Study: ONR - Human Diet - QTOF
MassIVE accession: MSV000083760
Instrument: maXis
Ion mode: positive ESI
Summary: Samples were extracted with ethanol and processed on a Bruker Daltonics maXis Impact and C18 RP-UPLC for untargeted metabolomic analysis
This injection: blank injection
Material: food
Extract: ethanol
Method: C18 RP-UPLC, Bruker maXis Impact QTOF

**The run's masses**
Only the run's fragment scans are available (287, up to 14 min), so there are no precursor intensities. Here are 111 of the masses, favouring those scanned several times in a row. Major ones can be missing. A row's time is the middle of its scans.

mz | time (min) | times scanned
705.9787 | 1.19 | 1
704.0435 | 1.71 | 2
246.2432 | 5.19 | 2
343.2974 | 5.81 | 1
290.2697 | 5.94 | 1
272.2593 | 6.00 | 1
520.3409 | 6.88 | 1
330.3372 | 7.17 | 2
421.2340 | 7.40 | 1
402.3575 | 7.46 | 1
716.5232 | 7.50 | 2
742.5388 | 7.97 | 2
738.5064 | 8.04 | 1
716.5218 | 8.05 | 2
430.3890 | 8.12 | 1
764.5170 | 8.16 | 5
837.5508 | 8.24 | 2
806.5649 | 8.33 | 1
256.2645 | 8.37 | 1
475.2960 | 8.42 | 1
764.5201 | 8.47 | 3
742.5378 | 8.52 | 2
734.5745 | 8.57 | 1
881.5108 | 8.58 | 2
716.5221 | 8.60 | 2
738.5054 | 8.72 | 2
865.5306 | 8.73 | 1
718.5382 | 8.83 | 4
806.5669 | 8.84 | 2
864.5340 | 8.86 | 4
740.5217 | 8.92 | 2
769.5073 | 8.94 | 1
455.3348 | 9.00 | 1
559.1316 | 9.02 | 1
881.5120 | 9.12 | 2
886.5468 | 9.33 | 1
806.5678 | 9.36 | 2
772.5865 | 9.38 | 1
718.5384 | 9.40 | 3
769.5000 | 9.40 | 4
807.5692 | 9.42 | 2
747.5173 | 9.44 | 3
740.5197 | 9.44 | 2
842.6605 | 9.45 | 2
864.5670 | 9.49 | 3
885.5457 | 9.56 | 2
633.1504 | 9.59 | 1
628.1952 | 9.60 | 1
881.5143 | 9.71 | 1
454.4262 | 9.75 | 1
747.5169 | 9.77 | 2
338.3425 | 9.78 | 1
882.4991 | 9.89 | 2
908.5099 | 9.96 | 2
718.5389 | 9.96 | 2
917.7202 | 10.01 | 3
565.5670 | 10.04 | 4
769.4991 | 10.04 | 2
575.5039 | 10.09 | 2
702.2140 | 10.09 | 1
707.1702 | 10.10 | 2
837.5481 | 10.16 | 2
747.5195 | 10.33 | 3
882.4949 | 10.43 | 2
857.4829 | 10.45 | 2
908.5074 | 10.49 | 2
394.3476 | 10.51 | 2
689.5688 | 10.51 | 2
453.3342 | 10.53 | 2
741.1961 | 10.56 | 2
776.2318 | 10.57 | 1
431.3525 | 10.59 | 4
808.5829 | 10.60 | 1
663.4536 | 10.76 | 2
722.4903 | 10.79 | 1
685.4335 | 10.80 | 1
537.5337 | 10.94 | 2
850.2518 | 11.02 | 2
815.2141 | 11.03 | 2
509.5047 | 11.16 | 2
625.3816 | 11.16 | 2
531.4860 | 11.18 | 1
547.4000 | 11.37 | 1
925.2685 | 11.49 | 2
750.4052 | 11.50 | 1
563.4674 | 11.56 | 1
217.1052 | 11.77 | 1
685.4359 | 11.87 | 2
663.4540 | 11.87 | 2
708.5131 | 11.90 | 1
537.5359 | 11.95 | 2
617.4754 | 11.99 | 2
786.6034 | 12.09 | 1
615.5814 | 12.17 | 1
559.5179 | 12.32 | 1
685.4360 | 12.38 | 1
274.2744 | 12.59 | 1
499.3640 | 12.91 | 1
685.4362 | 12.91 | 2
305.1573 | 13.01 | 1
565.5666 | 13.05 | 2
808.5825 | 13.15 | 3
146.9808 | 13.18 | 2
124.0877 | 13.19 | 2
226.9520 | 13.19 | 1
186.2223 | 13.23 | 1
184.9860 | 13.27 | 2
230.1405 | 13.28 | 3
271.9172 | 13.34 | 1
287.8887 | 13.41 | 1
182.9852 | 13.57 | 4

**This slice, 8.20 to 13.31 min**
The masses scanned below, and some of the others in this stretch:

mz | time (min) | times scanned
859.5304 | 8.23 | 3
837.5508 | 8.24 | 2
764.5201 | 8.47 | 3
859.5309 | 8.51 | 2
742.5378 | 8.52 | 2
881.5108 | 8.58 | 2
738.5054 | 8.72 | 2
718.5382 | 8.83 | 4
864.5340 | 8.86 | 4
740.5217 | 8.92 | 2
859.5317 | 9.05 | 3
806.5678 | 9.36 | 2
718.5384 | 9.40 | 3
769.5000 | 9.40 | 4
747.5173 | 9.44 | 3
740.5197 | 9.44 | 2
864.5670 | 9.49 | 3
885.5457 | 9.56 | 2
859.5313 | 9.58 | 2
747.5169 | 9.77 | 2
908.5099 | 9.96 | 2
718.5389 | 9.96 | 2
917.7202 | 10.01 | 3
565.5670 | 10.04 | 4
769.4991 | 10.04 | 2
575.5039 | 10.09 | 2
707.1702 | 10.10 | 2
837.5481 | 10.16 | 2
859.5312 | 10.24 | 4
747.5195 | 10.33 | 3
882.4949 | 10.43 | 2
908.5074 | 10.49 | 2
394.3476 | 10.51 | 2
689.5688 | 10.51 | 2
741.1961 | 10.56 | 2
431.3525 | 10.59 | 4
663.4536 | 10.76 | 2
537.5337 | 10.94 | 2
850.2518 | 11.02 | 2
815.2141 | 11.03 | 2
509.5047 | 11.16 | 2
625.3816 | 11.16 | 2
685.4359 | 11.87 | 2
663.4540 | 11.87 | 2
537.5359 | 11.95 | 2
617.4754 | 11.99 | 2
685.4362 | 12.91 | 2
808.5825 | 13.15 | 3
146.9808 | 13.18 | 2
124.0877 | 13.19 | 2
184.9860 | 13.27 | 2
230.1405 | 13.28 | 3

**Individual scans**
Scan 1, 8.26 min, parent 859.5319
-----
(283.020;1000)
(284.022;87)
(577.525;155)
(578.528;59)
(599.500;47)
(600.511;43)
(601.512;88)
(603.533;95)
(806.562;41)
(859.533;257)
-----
C43H81NaO13P+; most likely C43H81O13P as [M+Na]+. No structure assigned. Likely class: Glycerophospholipids.
Peak assignments:
859.533 C43H81NaO13P+ precursor
599.500 C37H68NaO4+
283.020 C6H13NaO9P+

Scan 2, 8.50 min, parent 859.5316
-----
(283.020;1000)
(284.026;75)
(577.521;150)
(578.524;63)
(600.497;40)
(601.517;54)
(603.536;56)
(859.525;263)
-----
C43H81NaO13P+; most likely C43H81O13P as [M+Na]+. No structure assigned. Likely class: Glycerophospholipids.
Peak assignments:
859.525 C43H81NaO13P+ precursor
603.536 C39H71O4+
577.521 C37H69O4+

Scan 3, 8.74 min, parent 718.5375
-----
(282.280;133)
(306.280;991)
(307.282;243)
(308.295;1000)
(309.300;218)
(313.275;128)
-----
Ion formula C39H77NO8P+; adduct and structure open. Likely class: Glycerophospholipids.
Peak assignments:
313.275 C19H37O3+
308.295 C20H38NO+
306.280 C20H36NO+
282.280 C18H36NO+

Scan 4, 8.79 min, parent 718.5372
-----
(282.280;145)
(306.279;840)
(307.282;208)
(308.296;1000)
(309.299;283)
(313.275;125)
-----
Ion formula C39H77NO8P+; adduct and structure open.
Peak assignments:
313.275 C19H37O3+
308.296 C20H38NO+
306.279 C20H36NO+
282.280 C18H36NO+

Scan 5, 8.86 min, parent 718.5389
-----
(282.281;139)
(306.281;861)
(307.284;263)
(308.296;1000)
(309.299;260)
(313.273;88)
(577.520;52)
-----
[M+H]+ of PE 34:1, C39H76NO8P.
Peak assignments:
577.520 C37H69O4+
313.273 C19H37O3+
308.296 C20H38NO+
306.281 C20H36NO+

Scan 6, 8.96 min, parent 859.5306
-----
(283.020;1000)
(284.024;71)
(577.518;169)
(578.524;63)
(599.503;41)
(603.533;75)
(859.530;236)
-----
C43H81NaO13P+; most likely C43H81O13P as [M+Na]+. No structure assigned. Likely class: Glycerophospholipids.
Peak assignments:
859.530 C43H81NaO13P+ precursor
283.020 C6H13NaO9P+

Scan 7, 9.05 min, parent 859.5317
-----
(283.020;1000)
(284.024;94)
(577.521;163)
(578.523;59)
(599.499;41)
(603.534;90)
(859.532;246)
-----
C43H81NaO13P+; most likely C43H81O13P as [M+Na]+. No structure assigned. Likely class: Glycerophospholipids.
Peak assignments:
859.532 C43H81NaO13P+ precursor
599.499 C37H68NaO4+
577.521 C37H69O4+
283.020 C6H13NaO9P+

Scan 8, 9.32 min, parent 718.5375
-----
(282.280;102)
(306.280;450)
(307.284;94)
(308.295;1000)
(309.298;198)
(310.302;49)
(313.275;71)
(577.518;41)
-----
Ion formula C39H77NO8P+; adduct and structure open.
Peak assignments:
577.518 C37H69O4+
313.275 C19H37O3+
308.295 C20H38NO+
306.280 C20H36NO+
282.280 C18H36NO+

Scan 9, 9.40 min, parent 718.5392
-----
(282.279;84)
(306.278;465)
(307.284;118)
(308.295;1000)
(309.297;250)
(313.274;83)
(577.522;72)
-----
[M+H]+ of PE 34:1, C39H76NO8P.
Peak assignments:
313.274 C19H37O3+
308.295 C20H38NO+
306.278 C20H36NO+
282.279 C18H36NO+

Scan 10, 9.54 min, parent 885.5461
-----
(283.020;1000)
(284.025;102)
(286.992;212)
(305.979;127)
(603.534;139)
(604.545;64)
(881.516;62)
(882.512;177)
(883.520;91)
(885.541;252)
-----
C45H83NaO13P+; most likely C45H83O13P as [M+Na]+. No structure assigned. Likely class: Glycerophospholipids.
Peak assignments:
885.541 C45H83NaO13P+ precursor
286.992 C8H9NaO8P+
283.020 C6H13NaO9P+

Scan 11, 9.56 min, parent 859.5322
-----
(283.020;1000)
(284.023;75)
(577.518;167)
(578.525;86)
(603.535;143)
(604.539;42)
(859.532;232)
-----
C43H81NaO13P+; most likely C43H81O13P as [M+Na]+. No structure assigned. Likely class: Glycerophospholipids.

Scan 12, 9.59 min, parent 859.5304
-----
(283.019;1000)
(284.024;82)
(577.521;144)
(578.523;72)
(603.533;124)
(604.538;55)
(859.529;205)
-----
C43H81NaO13P+; most likely C43H81O13P as [M+Na]+. No structure assigned. Likely class: Glycerophospholipids.
Peak assignments:
859.529 C43H81NaO13P+ precursor
577.521 C37H69O4+
283.019 C6H13NaO9P+

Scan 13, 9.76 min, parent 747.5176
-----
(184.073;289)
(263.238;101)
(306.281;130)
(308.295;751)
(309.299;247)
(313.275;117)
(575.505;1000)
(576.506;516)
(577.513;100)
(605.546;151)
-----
C40H76O10P+; most likely C40H75O10P as [M+H]+. No structure assigned.
Peak assignments:
575.505 C37H67O4+
313.275 C19H37O3+
263.238 C18H31O+

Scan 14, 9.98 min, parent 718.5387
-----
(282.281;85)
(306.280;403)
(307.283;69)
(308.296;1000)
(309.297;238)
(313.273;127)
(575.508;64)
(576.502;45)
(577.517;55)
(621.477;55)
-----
[M+H]+ of PE 34:1, C39H76NO8P.
Peak assignments:
313.273 C19H37O3+
308.296 C20H38NO+
306.280 C20H36NO+

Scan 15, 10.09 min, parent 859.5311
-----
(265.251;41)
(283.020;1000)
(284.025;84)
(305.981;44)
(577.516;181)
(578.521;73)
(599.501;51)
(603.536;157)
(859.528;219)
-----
C43H81NaO13P+; most likely C43H81O13P as [M+Na]+. No structure assigned.
Peak assignments:
859.528 C43H81NaO13P+ precursor
603.536 C39H71O4+
599.501 C37H68NaO4+
577.516 C35H70NaO4+
283.020 C6H13NaO9P+
265.251 C16H34NaO+

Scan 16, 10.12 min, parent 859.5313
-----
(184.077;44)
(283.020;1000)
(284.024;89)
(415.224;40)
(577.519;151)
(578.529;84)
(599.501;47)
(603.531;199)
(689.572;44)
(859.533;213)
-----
C43H81NaO13P+; most likely C43H81O13P as [M+Na]+. No structure assigned.
Peak assignments:
859.533 C43H81NaO13P+ precursor
689.572 C41H78NaO6+
603.531 C37H72NaO4+
599.501 C37H68NaO4+
283.020 C6H13NaO9P+

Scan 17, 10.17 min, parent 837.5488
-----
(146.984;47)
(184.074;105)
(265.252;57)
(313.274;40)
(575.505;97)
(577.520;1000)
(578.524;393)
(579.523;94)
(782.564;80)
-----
C43H82O13P+; most likely C43H81O13P as [M+H]+. No structure assigned.
Peak assignments:
577.520 C37H69O4+
575.505 C37H67O4+
313.274 C19H37O3+
265.252 C18H33O+
146.984 C4H4O4P+

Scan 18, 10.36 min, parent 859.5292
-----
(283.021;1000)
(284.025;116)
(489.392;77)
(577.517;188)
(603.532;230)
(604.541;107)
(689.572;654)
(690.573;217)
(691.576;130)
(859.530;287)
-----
[M+Na]+ of PI 34:1, C43H81O13P.
Peak assignments:
859.530 C43H81NaO13P+ precursor
689.572 C41H78NaO6+
603.532 C37H72NaO4+
489.392 C29H54NaO4+

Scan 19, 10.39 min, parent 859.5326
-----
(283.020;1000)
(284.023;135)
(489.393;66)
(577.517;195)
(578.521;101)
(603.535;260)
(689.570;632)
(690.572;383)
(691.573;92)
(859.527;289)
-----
[M+Na]+ of PI 34:1, C43H81O13P.
Peak assignments:
859.527 C43H81NaO13P+ precursor
689.570 C41H78NaO6+
577.517 C35H70NaO4+
283.020 C6H13NaO9P+

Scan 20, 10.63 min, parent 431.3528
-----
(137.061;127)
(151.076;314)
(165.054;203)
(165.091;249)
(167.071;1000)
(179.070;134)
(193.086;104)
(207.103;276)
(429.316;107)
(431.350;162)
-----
Tentative composition C28H47O3+.
Peak assignments:
431.350 C28H47O3+ precursor
193.086 C11H13O3+
179.070 C10H11O3+
167.071 C9H11O3+
165.091 C10H13O2+
165.054 C9H9O3+
151.076 C9H11O2+

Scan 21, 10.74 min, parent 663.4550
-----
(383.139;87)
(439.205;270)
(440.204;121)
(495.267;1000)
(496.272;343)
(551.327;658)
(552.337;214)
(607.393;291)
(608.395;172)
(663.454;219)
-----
[M+H]+, C42H63O4P, CC(C)(C)c1ccc(OP(=O)(Oc2ccc(C(C)(C)C)cc2C(C)(C)C)Oc2ccc(C(C)(C)C)cc2C(C)(C)C)c(C(C)(C)C)c1, Tris(2,4-di-tert-butylphenyl)phosphate [level 2] No standard was run, so an isomer is possible. Compound class: Organic acids and derivatives / Organic phosphoric acids and derivatives.
Peak assignments:
663.454 C42H64O4P+ precursor
607.393 C38H56O4P+ loss of C4H8
552.337 C34H49O4P+•
551.327 C34H48O4P+
495.267 C30H40O4P+
439.205 C26H32O4P+

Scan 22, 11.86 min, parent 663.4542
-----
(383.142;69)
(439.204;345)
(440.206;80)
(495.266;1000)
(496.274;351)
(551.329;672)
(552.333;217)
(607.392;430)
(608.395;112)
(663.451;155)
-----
Tris(2,4-di-tert-butylphenyl)phosphate, C42H63O4P, [M+H]+, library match (level 2). SMILES CC(C)(C)c1ccc(OP(=O)(Oc2ccc(C(C)(C)C)cc2C(C)(C)C)Oc2ccc(C(C)(C)C)cc2C(C)(C)C)c(C(C)(C)C)c1. Class: Organic acids and derivatives > Organic phosphoric acids and derivatives.
Peak assignments:
663.451 C42H64O4P+ precursor
607.392 C38H56O4P+ loss of C4H8
551.329 C34H48O4P+
496.274 C30H41O4P+•
495.266 C30H40O4P+
439.204 C26H32O4P+
383.142 C22H24O4P+

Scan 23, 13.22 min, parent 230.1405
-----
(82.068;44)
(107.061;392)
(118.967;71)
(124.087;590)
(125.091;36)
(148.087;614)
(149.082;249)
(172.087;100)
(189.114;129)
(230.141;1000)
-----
Ion formula C12H16N5+; adduct and structure open. Likely class: Diazines.
Peak assignments:
230.141 C12H16N5+ precursor
189.114 C10H13N4+ loss of C2H3N
172.087 C10H10N3+ loss of C2H6N2
149.082 C7H9N4+ loss of C5H7N
148.087 C8H10N3+ loss of C4H6N2
124.087 C6H10N3+
107.061 C6H7N2+

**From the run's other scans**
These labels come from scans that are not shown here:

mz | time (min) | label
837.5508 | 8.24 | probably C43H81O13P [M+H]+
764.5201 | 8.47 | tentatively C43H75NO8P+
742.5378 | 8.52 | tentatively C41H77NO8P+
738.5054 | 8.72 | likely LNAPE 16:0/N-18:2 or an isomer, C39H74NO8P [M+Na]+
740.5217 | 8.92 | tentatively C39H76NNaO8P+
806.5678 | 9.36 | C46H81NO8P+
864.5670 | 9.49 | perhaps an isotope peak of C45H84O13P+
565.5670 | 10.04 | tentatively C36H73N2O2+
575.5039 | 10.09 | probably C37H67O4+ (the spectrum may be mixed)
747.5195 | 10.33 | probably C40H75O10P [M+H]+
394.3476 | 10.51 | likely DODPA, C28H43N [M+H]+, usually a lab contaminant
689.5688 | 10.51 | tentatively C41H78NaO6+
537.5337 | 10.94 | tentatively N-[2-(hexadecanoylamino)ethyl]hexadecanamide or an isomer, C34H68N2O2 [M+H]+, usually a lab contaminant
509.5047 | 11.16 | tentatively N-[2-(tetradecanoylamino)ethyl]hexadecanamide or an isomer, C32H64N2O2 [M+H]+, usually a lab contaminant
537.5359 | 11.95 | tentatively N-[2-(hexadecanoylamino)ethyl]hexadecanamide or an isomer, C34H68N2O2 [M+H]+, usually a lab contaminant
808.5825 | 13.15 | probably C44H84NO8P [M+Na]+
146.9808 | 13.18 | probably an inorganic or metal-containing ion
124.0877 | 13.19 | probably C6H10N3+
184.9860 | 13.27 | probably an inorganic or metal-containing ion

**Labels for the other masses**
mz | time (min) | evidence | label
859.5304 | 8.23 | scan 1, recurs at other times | probably C43H81O13P [M+Na]+ (perhaps background, or a peak's tail)
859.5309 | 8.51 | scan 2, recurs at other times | probably C43H81O13P [M+Na]+ (perhaps background, or a peak's tail)
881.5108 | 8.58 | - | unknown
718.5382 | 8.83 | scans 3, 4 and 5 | PE 34:1, C39H76NO8P [M+H]+
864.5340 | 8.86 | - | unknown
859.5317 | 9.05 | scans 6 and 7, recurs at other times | probably C43H81O13P [M+Na]+ (perhaps background, or a peak's tail)
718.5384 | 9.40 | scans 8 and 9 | PE 34:1, C39H76NO8P [M+H]+
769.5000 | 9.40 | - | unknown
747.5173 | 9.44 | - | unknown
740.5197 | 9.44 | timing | probably [M+Na]+ of the molecule that gives 718.5384 (PE 34:1)
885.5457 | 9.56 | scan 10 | probably C45H83O13P [M+Na]+
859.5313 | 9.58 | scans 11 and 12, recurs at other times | probably C43H81O13P [M+Na]+ (perhaps background, or a peak's tail)
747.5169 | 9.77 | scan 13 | probably C40H75O10P [M+H]+
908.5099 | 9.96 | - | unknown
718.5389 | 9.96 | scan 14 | PE 34:1, C39H76NO8P [M+H]+
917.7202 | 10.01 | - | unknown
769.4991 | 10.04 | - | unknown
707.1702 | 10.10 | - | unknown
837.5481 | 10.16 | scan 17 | probably C43H81O13P [M+H]+
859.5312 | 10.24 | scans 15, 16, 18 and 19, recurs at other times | PI 34:1, C43H81O13P [M+Na]+ (perhaps background, or a peak's tail)
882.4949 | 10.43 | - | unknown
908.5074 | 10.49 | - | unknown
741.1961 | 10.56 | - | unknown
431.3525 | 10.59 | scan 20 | tentatively C28H47O3+
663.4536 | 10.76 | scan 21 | putatively Tris(2,4-di-tert-butylphenyl)phosphate, C42H63O4P [M+H]+, usually a lab contaminant
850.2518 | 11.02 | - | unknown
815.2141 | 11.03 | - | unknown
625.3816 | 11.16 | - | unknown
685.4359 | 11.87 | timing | probably [M+Na]+ of the molecule that gives 663.4540 (putatively Tris(2,4-di-tert-butylphenyl)phosphate), usually a lab contaminant
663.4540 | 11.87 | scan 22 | putatively Tris(2,4-di-tert-butylphenyl)phosphate, C42H63O4P [M+H]+, usually a lab contaminant
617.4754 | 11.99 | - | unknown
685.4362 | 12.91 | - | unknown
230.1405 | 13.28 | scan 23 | C12H16N5+

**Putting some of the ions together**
- At 9.40 min, 2 masses probably come from one molecule, PE 34:1 (C39H76NO8P): 718.5384 [M+H]+ and 740.5197 [M+Na]+.
- At 11.87 min, 2 masses probably come from one molecule, putatively Tris(2,4-di-tert-butylphenyl)phosphate (C42H63O4P), usually a lab contaminant: 663.4540 [M+H]+ and 685.4359 [M+Na]+.